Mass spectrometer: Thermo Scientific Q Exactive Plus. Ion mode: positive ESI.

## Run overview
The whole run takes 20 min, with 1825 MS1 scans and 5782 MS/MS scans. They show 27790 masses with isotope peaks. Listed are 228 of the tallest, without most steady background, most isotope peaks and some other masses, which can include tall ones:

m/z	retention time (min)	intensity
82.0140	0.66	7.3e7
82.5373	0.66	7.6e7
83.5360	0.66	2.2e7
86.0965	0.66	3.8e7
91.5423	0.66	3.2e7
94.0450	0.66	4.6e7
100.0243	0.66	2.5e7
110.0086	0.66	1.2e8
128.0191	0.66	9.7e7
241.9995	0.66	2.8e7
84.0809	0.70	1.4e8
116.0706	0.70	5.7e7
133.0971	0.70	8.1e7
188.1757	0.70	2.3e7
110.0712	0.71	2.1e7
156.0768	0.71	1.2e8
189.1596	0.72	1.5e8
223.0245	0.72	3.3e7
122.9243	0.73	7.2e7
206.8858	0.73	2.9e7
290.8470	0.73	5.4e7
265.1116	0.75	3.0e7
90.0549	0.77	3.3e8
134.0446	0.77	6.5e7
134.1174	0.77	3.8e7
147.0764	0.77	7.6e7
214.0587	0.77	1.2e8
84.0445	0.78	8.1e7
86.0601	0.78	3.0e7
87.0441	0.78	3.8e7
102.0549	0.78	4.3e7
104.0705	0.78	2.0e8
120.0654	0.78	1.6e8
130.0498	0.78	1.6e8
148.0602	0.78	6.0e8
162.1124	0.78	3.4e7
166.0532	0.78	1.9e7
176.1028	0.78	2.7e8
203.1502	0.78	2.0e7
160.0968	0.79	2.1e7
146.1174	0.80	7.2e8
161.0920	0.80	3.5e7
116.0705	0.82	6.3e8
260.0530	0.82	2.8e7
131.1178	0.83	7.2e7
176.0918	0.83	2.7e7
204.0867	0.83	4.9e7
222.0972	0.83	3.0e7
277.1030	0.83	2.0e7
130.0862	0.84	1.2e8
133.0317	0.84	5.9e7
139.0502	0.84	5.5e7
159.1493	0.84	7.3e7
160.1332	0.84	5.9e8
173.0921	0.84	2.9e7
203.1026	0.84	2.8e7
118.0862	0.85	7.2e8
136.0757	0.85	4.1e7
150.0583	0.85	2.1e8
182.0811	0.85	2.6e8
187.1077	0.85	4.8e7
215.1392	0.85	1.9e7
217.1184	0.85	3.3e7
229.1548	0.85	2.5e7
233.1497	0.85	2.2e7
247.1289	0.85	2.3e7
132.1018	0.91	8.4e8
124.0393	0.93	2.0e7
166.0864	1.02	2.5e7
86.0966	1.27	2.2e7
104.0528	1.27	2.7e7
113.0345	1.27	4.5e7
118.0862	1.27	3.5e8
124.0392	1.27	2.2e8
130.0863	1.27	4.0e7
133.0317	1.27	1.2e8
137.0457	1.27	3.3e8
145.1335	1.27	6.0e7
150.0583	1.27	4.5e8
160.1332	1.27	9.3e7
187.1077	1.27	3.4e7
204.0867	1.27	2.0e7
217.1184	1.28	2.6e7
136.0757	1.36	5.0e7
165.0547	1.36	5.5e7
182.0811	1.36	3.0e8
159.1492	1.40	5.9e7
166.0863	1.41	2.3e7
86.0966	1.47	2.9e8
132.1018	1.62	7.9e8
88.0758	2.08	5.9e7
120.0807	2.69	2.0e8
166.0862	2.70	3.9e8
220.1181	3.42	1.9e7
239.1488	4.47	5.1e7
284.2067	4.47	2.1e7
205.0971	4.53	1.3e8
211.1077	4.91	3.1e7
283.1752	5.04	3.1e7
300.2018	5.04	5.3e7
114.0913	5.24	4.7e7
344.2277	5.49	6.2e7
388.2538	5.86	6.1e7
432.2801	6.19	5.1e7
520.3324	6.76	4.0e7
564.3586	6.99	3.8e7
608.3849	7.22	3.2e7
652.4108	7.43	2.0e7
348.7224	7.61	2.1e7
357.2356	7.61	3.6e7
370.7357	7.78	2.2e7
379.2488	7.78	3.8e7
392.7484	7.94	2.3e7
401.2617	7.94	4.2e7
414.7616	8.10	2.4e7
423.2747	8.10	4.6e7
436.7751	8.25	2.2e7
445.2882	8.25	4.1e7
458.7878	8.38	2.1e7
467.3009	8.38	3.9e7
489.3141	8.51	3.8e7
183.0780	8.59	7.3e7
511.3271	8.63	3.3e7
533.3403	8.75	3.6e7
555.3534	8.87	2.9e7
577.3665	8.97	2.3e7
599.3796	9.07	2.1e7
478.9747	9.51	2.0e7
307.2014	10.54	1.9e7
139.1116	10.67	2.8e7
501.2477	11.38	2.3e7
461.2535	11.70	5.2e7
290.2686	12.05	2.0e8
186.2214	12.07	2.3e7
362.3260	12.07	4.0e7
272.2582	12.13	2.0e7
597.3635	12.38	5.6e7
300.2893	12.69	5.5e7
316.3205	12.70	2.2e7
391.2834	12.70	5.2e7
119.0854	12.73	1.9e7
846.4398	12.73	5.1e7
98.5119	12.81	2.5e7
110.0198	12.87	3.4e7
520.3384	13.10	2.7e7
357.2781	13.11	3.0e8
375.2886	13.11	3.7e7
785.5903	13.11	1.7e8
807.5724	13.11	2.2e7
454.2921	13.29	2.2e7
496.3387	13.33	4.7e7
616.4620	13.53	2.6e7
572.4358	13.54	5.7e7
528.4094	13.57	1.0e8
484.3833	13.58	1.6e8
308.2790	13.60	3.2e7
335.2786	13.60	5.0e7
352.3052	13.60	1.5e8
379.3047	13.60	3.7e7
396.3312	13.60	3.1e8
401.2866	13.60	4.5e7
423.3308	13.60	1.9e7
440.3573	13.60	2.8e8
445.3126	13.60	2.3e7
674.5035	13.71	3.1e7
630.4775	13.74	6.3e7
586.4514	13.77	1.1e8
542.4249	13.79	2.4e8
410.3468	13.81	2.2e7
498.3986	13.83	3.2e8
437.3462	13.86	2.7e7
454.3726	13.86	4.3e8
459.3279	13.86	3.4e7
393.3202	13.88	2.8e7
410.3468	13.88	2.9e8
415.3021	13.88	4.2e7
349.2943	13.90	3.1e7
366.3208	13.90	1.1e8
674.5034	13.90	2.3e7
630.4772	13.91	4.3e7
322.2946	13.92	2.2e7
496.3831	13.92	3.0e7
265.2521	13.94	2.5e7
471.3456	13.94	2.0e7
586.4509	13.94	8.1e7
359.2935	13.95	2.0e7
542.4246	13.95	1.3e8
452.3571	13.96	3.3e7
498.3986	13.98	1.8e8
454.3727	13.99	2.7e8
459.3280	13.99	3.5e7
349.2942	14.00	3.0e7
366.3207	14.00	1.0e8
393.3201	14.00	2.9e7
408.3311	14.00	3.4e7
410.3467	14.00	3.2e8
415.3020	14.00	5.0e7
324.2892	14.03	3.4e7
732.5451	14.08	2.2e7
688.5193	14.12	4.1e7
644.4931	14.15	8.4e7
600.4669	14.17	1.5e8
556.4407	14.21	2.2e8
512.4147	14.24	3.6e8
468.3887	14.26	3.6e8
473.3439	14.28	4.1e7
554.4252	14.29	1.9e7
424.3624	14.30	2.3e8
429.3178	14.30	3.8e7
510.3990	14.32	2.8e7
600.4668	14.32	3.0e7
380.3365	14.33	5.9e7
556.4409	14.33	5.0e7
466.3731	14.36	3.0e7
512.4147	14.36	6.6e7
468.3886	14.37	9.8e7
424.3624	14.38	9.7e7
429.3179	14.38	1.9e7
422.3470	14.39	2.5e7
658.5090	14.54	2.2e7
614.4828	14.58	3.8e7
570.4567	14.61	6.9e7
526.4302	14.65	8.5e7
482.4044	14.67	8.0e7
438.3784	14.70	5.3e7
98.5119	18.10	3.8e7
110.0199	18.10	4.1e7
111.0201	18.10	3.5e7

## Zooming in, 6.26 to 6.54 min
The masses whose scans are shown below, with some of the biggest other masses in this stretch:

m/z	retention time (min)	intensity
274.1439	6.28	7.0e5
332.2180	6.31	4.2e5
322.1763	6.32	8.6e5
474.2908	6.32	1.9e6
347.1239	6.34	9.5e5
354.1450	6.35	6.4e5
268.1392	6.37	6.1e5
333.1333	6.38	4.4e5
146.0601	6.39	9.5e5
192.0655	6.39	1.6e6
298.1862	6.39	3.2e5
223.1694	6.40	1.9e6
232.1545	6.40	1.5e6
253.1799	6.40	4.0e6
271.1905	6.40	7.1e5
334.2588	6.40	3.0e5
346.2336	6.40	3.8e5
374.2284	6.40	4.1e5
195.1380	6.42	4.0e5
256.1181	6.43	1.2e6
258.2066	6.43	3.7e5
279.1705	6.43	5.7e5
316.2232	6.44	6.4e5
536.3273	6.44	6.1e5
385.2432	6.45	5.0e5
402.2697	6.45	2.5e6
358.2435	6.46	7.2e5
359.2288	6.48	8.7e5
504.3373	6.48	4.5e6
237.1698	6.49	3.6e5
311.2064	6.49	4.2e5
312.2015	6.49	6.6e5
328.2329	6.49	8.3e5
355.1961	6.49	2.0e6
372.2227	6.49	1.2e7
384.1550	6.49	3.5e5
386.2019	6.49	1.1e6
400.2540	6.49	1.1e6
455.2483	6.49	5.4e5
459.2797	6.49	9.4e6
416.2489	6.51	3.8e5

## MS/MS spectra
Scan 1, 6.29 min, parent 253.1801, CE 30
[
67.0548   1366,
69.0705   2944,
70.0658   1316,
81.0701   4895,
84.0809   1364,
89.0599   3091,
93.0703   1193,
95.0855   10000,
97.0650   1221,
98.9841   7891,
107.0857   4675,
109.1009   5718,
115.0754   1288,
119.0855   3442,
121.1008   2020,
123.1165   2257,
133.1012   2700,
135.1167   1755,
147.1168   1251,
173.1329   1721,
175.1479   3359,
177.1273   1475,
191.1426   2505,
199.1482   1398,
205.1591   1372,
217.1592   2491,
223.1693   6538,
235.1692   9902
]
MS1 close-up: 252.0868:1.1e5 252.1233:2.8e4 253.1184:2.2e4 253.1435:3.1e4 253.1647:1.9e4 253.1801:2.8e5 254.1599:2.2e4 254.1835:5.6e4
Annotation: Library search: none. No formula scored well. Mass differences fit H2O to 235.1692, CH2O to 223.1693, 2 H2O to 217.1592, 3 H2O to 199.1482. Low-mass fragments fit 147.1168 C11H15+, 135.1167 C10H15+, 123.1165 C9H15+, 121.1008 C9H13+, 119.0855 C9H11+, 115.0754 C6H11O2+, 109.1009 C8H13+, 107.0857 C8H11+, 97.0650 C6H9O+, 95.0855 C7H11+, 93.0703 C7H9+, 89.0599 C4H9O2+, 81.0701 C6H9+, 69.0705 C5H9+, 67.0548 C5H7+.

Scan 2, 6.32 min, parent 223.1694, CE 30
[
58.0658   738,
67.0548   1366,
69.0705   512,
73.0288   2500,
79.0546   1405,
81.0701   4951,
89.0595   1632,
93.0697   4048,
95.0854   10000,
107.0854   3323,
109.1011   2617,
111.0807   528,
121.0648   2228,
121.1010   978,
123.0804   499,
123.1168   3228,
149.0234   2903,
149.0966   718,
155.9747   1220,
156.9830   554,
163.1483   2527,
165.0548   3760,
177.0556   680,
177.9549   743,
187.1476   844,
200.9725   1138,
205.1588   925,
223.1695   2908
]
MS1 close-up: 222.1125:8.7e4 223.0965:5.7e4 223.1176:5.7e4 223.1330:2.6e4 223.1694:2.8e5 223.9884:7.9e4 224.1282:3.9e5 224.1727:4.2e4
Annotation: Ion formula C14H23O2+; adduct and structure open.
Peak assignments:
  67.0548: C5H7+ (loss of C9H16O2)
  69.0705: C5H9+ (loss of C9H14O2)
  73.0288: C3H5O2+ (loss of C11H18)
  79.0546: C6H7+ (loss of C8H16O2)
  81.0701: C6H9+ (loss of C8H14O2)
  93.0697: C7H9+ (loss of C7H14O2)
  95.0854: C7H11+ (loss of C7H12O2)
  107.0854: C8H11+ (loss of C6H12O2)
  109.1011: C8H13+ (loss of C6H10O2)
  111.0807: C7H11O+ (loss of C7H12O)
  121.0648: C8H9O+ (loss of C6H14O)
  121.1010: C9H13+ (loss of C5H10O2)
  123.0804: C8H11O+ (loss of C6H12O)
  123.1168: C9H15+ (loss of C5H8O2)
  149.0966: C10H13O+ (loss of C4H10O)
  163.1483: C12H19+ (loss of C2H4O2)
  187.1476: C14H19+ (loss of 2 H2O)
  205.1588: C14H21O+ (loss of H2O)
  223.1695: C14H23O2+ (precursor)

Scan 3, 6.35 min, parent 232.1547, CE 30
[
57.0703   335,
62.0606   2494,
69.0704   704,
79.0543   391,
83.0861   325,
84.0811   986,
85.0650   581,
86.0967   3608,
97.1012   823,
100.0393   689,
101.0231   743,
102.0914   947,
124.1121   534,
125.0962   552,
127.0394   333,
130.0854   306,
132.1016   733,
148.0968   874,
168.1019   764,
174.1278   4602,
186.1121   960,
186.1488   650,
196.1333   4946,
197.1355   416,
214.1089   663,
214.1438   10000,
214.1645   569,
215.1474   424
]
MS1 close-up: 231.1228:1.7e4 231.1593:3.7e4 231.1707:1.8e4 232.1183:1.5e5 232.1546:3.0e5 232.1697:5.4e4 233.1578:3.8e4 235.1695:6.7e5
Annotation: Ion formula C11H22NO4+; adduct and structure open.
Peak assignments:
  62.0606: C2H8NO+ (loss of C9H14O3)
  69.0704: C5H9+ (loss of C6H13NO4)
  84.0811: C5H10N+ (loss of C6H12O4)
  85.0650: C5H9O+ (loss of C6H13NO3)
  86.0967: C5H12N+ (loss of C6H10O4)
  97.1012: C7H13+ (loss of C4H9NO4)
  100.0393: C4H6NO2+ (loss of C7H16O2)
  101.0231: C4H5O3+ (loss of C7H17NO)
  102.0914: C5H12NO+ (loss of C6H10O3)
  124.1121: C8H14N+ (loss of C3H8O4)
  125.0962: C8H13O+ (loss of C3H9NO3)
  132.1016: C6H14NO2+ (loss of C5H8O2)
  148.0968: C6H14NO3+ (loss of C5H8O)
  168.1019: C9H14NO2+
  186.1121: C9H16NO3+ (loss of C2H6O)
  186.1488: C10H20NO2+ (loss of CH2O2)
  196.1333: C11H18NO2+ (loss of 2 H2O)
  214.1438: C11H20NO3+ (loss of H2O)

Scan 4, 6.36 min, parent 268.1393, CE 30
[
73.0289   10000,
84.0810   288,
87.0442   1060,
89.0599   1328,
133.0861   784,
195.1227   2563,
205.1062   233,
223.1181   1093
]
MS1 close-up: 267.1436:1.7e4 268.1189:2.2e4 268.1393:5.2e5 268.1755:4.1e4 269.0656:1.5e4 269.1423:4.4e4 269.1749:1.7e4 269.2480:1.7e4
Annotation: Ion formula C10H22NO7+; adduct and structure open. Class: Carboxylic acids and derivatives.
Peak assignments:
  73.0289: C3H5O2+ (loss of C7H17NO5)
  87.0442: C4H7O2+ (loss of C6H15NO5)
  89.0599: C4H9O2+ (loss of C6H13NO5)
  195.1227: C8H19O5+ (loss of C2H3NO2)
  223.1181: C9H19O6+ (loss of CH3NO)

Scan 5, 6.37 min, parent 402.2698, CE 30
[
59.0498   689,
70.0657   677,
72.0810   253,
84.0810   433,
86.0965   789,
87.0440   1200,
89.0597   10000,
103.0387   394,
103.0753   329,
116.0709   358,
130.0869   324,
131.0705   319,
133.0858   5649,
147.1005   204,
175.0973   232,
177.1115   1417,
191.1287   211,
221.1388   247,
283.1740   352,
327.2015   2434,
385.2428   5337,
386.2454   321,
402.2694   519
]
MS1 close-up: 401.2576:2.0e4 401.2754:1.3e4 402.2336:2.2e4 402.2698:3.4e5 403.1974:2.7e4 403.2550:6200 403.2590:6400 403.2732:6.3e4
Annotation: Likely formula C17H36O9 ([M+NH4]+, ion C17H40NO9+). Class: Organooxygen compounds.
Peak assignments:
  59.0498: C3H7O+
  87.0440: C4H7O2+
  89.0597: C4H9O2+
  177.1115: C8H17O4+
  327.2015: C14H31O8+ (loss of C3H9NO)
  385.2428: C17H37O9+ (loss of NH3)
  402.2694: C17H40NO9+ (precursor)
Candidates for C17H36O9 [M+NH4]+, with the chance of each:
  COCCOCCOCCOCCOCCOCCOCCOCCO: 23%
  OCCOCCOCCOCCCOCCOCCOCCOCCO (in silico): 6%
  OCCOCCOCCCOCCOCCOCCOCCOCCO (in silico): 3%
  something else: 68%

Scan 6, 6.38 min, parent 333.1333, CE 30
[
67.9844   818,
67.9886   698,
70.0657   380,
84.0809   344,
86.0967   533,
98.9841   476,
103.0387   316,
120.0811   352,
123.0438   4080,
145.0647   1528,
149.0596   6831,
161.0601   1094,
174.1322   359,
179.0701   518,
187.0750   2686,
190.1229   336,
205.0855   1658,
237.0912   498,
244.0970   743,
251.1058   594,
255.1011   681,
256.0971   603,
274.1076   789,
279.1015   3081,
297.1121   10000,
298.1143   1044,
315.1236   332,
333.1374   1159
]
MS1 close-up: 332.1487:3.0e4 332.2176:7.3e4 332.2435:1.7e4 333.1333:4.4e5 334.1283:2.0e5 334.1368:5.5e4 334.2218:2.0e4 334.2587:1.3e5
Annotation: Ion formula C18H21O6+; adduct and structure open.
Peak assignments:
  123.0438: C7H7O2+
  145.0647: C10H9O+ (loss of C8H12O5)
  149.0596: C9H9O2+ (loss of C9H12O4)
  161.0601: C10H9O2+ (loss of C8H12O4)
  179.0701: C10H11O3+ (loss of C8H10O3)
  187.0750: C12H11O2+ (loss of C6H10O4)
  205.0855: C12H13O3+ (loss of C6H8O3)
  237.0912: C16H13O2+
  251.1058: C17H15O2+
  255.1011: C16H15O3+ (loss of C2H6O3)
  279.1015: C18H15O3+ (loss of 3 H2O)
  297.1121: C18H17O4+ (loss of 2 H2O)

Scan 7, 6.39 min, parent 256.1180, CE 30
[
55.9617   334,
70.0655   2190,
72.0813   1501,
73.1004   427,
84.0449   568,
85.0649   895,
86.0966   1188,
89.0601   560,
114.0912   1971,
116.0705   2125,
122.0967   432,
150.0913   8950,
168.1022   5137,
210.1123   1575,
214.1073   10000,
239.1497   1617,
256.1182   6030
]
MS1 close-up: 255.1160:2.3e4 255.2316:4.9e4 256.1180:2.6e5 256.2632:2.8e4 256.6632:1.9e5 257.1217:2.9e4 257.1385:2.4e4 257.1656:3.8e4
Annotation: Likely formula C12H17NO5 ([M+H]+, ion C12H18NO5+).
Peak assignments:
  70.0655: C4H8N+ (loss of C8H10O5)
  72.0813: C4H10N+ (loss of C8H8O5)
  73.1004: C5H13+ (loss of C7H5NO5)
  84.0449: C4H6NO+ (loss of C8H12O4)
  85.0649: C5H9O+ (loss of C7H9NO4)
  86.0966: C5H12N+ (loss of C7H6O5)
  89.0601: C4H9O2+ (loss of C8H9NO3)
  114.0912: C6H12NO+ (loss of C6H6O4)
  116.0705: C5H10NO2+ (loss of C7H8O3)
  122.0967: C8H12N+ (loss of C4H6O5)
  150.0913: C9H12NO+ (loss of C3H6O4)
  168.1022: C9H14NO2+ (loss of C3H4O3)
  210.1123: C11H16NO3+ (loss of CH2O2)
  214.1073: C10H16NO4+ (loss of C2H2O)
  256.1182: C12H18NO5+ (precursor)

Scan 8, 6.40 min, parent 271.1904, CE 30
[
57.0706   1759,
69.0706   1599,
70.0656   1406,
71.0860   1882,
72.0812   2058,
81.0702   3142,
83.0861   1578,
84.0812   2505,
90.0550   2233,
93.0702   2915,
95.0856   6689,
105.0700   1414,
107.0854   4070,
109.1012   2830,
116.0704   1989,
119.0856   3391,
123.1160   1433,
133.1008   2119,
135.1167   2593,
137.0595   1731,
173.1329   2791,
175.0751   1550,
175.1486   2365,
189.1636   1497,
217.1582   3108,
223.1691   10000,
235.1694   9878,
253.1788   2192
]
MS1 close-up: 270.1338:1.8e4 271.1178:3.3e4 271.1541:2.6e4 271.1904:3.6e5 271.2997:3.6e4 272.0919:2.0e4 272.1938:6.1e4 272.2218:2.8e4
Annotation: Formula only (level 4): ion C15H27O4+; adduct uncertain.
Peak assignments:
  57.0706: C4H9+
  69.0706: C5H9+
  71.0860: C5H11+
  81.0702: C6H9+ (loss of C9H18O4)
  83.0861: C6H11+ (loss of C9H16O4)
  93.0702: C7H9+ (loss of C8H18O4)
  95.0856: C7H11+ (loss of C8H16O4)
  105.0700: C8H9+
  107.0854: C8H11+ (loss of C7H16O4)
  109.1012: C8H13+ (loss of C7H14O4)
  119.0856: C9H11+
  123.1160: C9H15+ (loss of C6H12O4)
  135.1167: C10H15+ (loss of C5H12O4)
  137.0595: C8H9O2+
  173.1329: C13H17+
  175.1486: C13H19+
  189.1636: C14H21+
  217.1582: C15H21O+ (loss of 3 H2O)
  223.1691: C14H23O2+ (loss of CH4O2)
  235.1694: C15H23O2+ (loss of 2 H2O)
  253.1788: C15H25O3+ (loss of H2O)

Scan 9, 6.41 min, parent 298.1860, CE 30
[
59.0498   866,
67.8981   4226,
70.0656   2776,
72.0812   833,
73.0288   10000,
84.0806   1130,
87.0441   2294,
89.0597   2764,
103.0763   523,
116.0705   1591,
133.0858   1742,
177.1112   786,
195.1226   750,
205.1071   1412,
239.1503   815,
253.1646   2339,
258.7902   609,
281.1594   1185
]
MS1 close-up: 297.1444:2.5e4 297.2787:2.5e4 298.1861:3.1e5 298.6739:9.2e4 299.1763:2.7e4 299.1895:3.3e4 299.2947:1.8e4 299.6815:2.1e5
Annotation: Ion formula C12H28NO7+; adduct and structure open.
Peak assignments:
  59.0498: C3H7O+
  73.0288: C3H5O2+
  87.0441: C4H7O2+
  89.0597: C4H9O2+
  103.0763: C5H11O2+ (loss of C7H17NO5)
  177.1112: C8H17O4+ (loss of C4H11NO3)
  195.1226: C8H19O5+ (loss of C4H9NO2)
  205.1071: C9H17O5+
  253.1646: C11H25O6+ (loss of CH3NO)
  281.1594: C12H25O7+ (loss of NH3)

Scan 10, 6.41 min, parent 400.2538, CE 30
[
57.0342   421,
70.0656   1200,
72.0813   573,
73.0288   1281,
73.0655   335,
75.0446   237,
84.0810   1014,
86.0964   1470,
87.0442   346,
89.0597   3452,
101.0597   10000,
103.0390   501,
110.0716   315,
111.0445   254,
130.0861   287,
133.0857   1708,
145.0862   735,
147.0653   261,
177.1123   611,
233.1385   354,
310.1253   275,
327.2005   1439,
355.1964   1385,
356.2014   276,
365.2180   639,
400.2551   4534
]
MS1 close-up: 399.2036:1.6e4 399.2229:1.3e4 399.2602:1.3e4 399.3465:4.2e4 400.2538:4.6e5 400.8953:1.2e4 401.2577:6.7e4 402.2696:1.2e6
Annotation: Likely formula C17H34O9 ([M+NH4]+, ion C17H38NO9+).
Peak assignments:
  57.0342: C3H5O+
  73.0288: C3H5O2+
  89.0597: C4H9O2+
  101.0597: C5H9O2+
  103.0390: C4H7O3+
  145.0862: C7H13O3+
  177.1123: C8H17O4+
  327.2005: C14H31O8+ (loss of C3H7NO)
  355.1964: C15H31O9+ (loss of C2H7N)
  365.2180: C17H33O8+ (loss of H2O + NH3)
  400.2551: C17H38NO9+ (precursor)
Candidates for C17H34O9 [M+NH4]+, with the chance of each:
  OCCOCCOCCOCCOCCOCCOCCOCC1CO1: 8%
  CCC(=O)OCCOCCOCCOCCOCCOCCOCCO (in silico): 6%
  CCOC(=O)CCOCCOCCOCCOCCOCCOCCO: 4%
  O=CCCOCCOCCOCCOCCOCCOCCOCCO (in silico): 4%
  CC(=O)COCCOCCOCCOCCOCCOCCOCCO (in silico): 3%
  something else: 75%

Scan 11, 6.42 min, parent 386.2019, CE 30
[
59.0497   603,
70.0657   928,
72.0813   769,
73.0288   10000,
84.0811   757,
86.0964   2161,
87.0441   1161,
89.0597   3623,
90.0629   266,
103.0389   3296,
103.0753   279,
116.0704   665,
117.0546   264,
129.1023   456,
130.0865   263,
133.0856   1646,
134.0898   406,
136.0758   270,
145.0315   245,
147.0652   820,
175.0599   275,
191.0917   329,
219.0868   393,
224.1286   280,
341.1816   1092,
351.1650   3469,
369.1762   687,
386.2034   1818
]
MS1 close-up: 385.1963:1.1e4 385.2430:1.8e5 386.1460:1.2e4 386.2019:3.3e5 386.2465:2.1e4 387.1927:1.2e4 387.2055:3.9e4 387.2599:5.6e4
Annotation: Ion formula C15H32NO10+; adduct and structure open.
Peak assignments:
  59.0497: C3H7O+
  73.0288: C3H5O2+
  87.0441: C4H7O2+
  89.0597: C4H9O2+
  103.0389: C4H7O3+
  147.0652: C6H11O4+
  341.1816: C14H29O9+ (loss of CH3NO)
  351.1650: C15H27O9+ (loss of H2O + NH3)
  369.1762: C15H29O10+ (loss of NH3)
  386.2034: C15H32NO10+ (precursor)

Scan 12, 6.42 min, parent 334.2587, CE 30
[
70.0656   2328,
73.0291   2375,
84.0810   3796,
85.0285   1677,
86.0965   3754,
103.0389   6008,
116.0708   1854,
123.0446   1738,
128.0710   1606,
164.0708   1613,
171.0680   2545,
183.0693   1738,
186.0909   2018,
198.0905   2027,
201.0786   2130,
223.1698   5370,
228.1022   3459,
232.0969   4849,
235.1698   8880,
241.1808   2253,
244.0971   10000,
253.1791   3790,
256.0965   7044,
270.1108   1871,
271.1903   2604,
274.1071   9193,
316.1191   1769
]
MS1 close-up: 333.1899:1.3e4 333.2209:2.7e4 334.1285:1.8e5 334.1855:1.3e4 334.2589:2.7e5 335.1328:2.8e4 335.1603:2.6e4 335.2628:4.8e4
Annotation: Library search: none. No formula scored well. Low-mass fragments fit 128.0710 C6H10NO2+, 123.0446 C7H7O2+, 116.0708 C5H10NO2+, 103.0389 C4H7O3+, 86.0965 C5H12N+, 85.0285 C4H5O2+, 84.0810 C5H10N+, 73.0291 C3H5O2+, 70.0656 C4H8N+.

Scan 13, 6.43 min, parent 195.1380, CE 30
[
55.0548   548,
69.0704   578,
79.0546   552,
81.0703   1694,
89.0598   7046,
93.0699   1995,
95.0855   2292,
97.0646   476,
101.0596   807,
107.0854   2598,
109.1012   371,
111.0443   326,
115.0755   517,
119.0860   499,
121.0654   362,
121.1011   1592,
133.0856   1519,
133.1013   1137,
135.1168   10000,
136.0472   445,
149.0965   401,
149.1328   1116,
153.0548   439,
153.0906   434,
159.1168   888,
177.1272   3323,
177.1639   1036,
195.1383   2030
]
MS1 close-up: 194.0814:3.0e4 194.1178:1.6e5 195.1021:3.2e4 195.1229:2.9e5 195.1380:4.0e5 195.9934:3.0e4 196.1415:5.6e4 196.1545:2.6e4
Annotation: Likely formula C12H18O2 ([M+H]+, ion C12H19O2+).
Peak assignments:
  55.0548: C4H7+ (loss of C8H12O2)
  69.0704: C5H9+ (loss of C7H10O2)
  79.0546: C6H7+ (loss of C6H12O2)
  81.0703: C6H9+ (loss of C6H10O2)
  93.0699: C7H9+ (loss of C5H10O2)
  95.0855: C7H11+ (loss of C5H8O2)
  97.0646: C6H9O+ (loss of C6H10O)
  101.0596: C5H9O2+ (loss of C7H10)
  107.0854: C8H11+ (loss of C4H8O2)
  115.0755: C6H11O2+ (loss of C6H8)
  119.0860: C9H11+ (loss of C3H8O2)
  121.1011: C9H13+ (loss of C3H6O2)
  135.1168: C10H15+ (loss of C2H4O2)
  149.0965: C10H13O+ (loss of C2H6O)
  149.1328: C11H17+ (loss of CH2O2)
  153.0906: C9H13O2+ (loss of C3H6)
  159.1168: C12H15+ (loss of 2 H2O)
  177.1272: C12H17O+ (loss of H2O)
  195.1383: C12H19O2+ (precursor)

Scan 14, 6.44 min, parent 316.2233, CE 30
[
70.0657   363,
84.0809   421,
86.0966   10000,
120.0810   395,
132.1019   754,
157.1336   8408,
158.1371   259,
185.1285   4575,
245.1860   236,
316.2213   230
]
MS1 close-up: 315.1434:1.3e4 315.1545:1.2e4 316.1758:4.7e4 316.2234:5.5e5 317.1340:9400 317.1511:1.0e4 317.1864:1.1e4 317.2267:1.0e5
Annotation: Likely formula C15H29N3O4 ([M+H]+, ion C15H30N3O4+).
Peak assignments:
  84.0809: C5H10N+
  86.0966: C5H12N+
  132.1019: C6H14NO2+ (loss of C9H16N2O2)
  157.1336: C8H17N2O+ (loss of C7H13NO3)
  185.1285: C9H17N2O2+ (loss of C6H13NO2)
  316.2213: C15H30N3O4+ (precursor)
Candidates for C15H29N3O4 [M+H]+, with the chance of each:
  Ala-Ile-Ile, CCC(C)C(NC(=O)C(NC(=O)C(C)N)C(C)CC)C(=O)O: 8%
  Ala-Ile-Leu, CCC(C)C(NC(=O)C(C)N)C(=O)NC(CC(C)C)C(=O)O: 6%
  Ala-Leu-Ile, CCC(C)C(NC(=O)C(CC(C)C)NC(=O)C(C)N)C(=O)O: 5%
  Ala-Leu-Leu, CC(C)CC(NC(=O)C(CC(C)C)NC(=O)C(C)N)C(=O)O: 3%
  something else: 78%

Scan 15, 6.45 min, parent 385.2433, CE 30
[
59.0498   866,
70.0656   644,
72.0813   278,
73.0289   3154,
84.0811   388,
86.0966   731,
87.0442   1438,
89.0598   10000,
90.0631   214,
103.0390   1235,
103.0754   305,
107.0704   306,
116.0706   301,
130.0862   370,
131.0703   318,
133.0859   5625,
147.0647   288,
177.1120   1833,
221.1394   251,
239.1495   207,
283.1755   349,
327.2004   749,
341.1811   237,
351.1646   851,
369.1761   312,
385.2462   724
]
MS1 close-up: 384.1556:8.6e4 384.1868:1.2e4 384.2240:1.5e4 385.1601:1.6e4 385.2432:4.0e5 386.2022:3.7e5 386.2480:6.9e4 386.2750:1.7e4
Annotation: Comes out with scan 5, and the two masses fit one molecule, C17H36O9, as [M+NH4]+ there and [M+H]+ here. The ion is then C17H37O9+.
Peak assignments:
  59.0498: C3H7O+
  73.0289: C3H5O2+
  87.0442: C4H7O2+
  89.0598: C4H9O2+
  103.0390: C4H7O3+
  177.1120: C8H17O4+
  327.2004: C14H31O8+ (loss of C3H6O)
  385.2462: C17H37O9+ (precursor)
Candidates for C17H36O9 [M+H]+, with the chance of each:
  COCCOCCOCCOCCOCCOCCOCCOCCO: 15%
  CC(CO)OCCOCCOCCOCCOCCOCCOCCO (in silico): 8%
  CC(O)COCCOCCOCCOCCOCCOCCOCCO: 5%
  OCCCOCCOCCOCCOCCOCCOCCOCCO (in silico): 3%
  something else: 69%

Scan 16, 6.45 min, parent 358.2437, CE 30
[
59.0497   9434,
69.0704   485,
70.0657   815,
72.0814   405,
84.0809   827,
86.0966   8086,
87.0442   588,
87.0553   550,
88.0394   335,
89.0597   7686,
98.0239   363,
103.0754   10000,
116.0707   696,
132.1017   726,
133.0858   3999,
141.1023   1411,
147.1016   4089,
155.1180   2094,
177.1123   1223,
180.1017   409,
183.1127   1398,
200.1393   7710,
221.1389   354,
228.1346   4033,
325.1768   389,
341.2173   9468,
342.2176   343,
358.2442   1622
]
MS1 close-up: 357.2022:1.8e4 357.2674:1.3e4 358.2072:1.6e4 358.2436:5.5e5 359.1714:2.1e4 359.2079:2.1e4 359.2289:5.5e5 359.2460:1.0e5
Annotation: Ion formula C15H36NO8+; adduct and structure open.
Peak assignments:
  59.0497: C3H7O+
  69.0704: C5H9+
  87.0442: C4H7O2+
  89.0597: C4H9O2+
  103.0754: C5H11O2+
  147.1016: C7H15O3+
  177.1123: C8H17O4+
  180.1017: C10H14NO2+
  341.2173: C15H33O8+ (loss of NH3)
  358.2442: C15H36NO8+ (precursor)

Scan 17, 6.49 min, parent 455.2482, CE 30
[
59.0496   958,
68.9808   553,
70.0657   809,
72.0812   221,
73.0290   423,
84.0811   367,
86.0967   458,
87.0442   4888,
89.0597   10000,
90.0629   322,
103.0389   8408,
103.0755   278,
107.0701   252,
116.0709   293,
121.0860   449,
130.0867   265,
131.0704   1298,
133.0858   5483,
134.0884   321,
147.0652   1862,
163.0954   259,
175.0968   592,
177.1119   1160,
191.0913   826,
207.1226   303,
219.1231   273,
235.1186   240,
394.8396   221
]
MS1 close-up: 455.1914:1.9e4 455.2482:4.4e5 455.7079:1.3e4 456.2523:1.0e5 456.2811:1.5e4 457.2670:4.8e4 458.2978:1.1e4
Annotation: Ion formula C20H39O11+; adduct and structure open.
Peak assignments:
  59.0496: C3H7O+
  73.0290: C3H5O2+
  87.0442: C4H7O2+
  89.0597: C4H9O2+
  103.0389: C4H7O3+
  121.0860: C5H13O3+
  131.0704: C6H11O3+
  147.0652: C6H11O4+
  175.0968: C8H15O4+
  177.1119: C8H17O4+
  191.0913: C8H15O5+
Candidates for C20H38O11 [M+H]+, with the chance of each:
  O=C1COCCOCCOCCOCCOCCOCCOCCOCCOCCO1 (in silico): 13%
  COC(=O)CCOCCOCCOCCOCCOCCOCCOCCC(=O)OC: 9%
  something else: 78%

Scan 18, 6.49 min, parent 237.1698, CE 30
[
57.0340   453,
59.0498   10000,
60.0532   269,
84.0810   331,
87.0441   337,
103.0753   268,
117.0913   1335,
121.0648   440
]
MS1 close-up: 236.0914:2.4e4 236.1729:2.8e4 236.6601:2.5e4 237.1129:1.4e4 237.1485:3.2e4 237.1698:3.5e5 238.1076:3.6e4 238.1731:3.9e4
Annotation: Likely formula C11H24O5 ([M+H]+, ion C11H25O5+).
Peak assignments:
  57.0340: C3H5O+
  59.0498: C3H7O+ (loss of C8H18O4)
  117.0913: C6H13O2+ (loss of C5H12O3)
  121.0648: C8H9O+

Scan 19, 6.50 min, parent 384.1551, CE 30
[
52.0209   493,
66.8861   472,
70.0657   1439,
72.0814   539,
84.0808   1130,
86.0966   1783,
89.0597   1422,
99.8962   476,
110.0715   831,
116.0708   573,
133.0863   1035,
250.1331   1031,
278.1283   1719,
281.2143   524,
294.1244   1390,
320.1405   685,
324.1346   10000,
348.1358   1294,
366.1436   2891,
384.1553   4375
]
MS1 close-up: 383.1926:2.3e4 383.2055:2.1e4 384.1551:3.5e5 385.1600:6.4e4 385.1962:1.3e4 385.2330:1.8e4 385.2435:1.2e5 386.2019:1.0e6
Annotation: Tentative composition C20H22N3O5+.
Peak assignments:
  70.0657: C4H8N+
  72.0814: C4H10N+
  84.0808: C5H10N+
  86.0966: C5H12N+
  110.0715: C5H8N3+
  116.0708: C5H10NO2+
  250.1331: C16H16N3+ (loss of C4H6O5)
  278.1283: C17H16N3O+ (loss of C3H6O4)
  294.1244: C17H16N3O2+ (loss of C3H6O3)
  320.1405: C19H18N3O2+ (loss of CH2O2 + H2O)
  324.1346: C18H18N3O3+ (loss of C2H4O2)
  348.1358: C20H18N3O3+ (loss of 2 H2O)
  366.1436: C20H20N3O4+ (loss of H2O)
  384.1553: C20H22N3O5+ (precursor)

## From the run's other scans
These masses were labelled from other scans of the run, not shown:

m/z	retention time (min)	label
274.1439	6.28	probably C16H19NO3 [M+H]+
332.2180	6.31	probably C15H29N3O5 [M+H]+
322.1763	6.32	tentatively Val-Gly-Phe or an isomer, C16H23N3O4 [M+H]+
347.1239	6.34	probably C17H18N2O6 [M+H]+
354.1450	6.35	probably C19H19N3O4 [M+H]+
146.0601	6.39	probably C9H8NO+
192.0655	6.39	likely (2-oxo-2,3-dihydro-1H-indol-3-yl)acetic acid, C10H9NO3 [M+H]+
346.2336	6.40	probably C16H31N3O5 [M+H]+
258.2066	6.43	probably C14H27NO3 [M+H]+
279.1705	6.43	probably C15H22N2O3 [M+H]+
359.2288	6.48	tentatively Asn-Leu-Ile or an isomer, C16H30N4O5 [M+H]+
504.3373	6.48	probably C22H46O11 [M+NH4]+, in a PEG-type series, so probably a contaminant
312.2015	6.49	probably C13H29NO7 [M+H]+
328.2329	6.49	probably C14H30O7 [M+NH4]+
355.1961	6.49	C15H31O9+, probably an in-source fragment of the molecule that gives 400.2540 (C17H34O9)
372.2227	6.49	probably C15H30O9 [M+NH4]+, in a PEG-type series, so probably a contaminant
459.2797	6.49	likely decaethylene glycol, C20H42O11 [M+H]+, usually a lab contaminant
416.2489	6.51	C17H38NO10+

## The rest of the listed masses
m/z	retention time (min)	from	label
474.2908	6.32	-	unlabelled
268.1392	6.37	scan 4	C10H22NO7+
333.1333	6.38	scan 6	C18H21O6+
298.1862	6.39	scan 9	C12H28NO7+
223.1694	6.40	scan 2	C14H23O2+
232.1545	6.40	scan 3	C11H22NO4+
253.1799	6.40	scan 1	unlabelled
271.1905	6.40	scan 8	C15H27O4+
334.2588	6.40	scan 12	unlabelled
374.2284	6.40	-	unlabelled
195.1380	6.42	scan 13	probably C12H18O2 [M+H]+
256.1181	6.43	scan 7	probably C12H17NO5 [M+H]+
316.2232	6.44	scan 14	probably C15H29N3O4 [M+H]+
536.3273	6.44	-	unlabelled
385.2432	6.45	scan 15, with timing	probably [M+H]+ of the molecule that gives 402.2697 (C17H36O9)
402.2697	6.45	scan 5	probably C17H36O9 [M+NH4]+
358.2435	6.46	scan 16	C15H36NO8+
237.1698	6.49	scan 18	probably C11H24O5 [M+H]+
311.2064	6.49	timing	probably [M+H]+ of the molecule that gives 328.2329 (C14H30O7)
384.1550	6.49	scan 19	tentatively C20H22N3O5+
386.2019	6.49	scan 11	C15H32NO10+
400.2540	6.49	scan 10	probably C17H34O9 [M+NH4]+
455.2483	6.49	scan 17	C20H39O11+

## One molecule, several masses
- At 6.45 min, 2 masses probably come from one molecule, C17H36O9: 402.2697 [M+NH4]+ and 385.2432 [M+H]+.
- At 6.49 min, 2 masses probably come from one molecule, C17H34O9: 400.2540 [M+NH4]+ and 355.1961 fragment.
- At 6.49 min, 2 masses probably come from one molecule, C14H30O7: 328.2329 [M+NH4]+ and 311.2064 [M+H]+.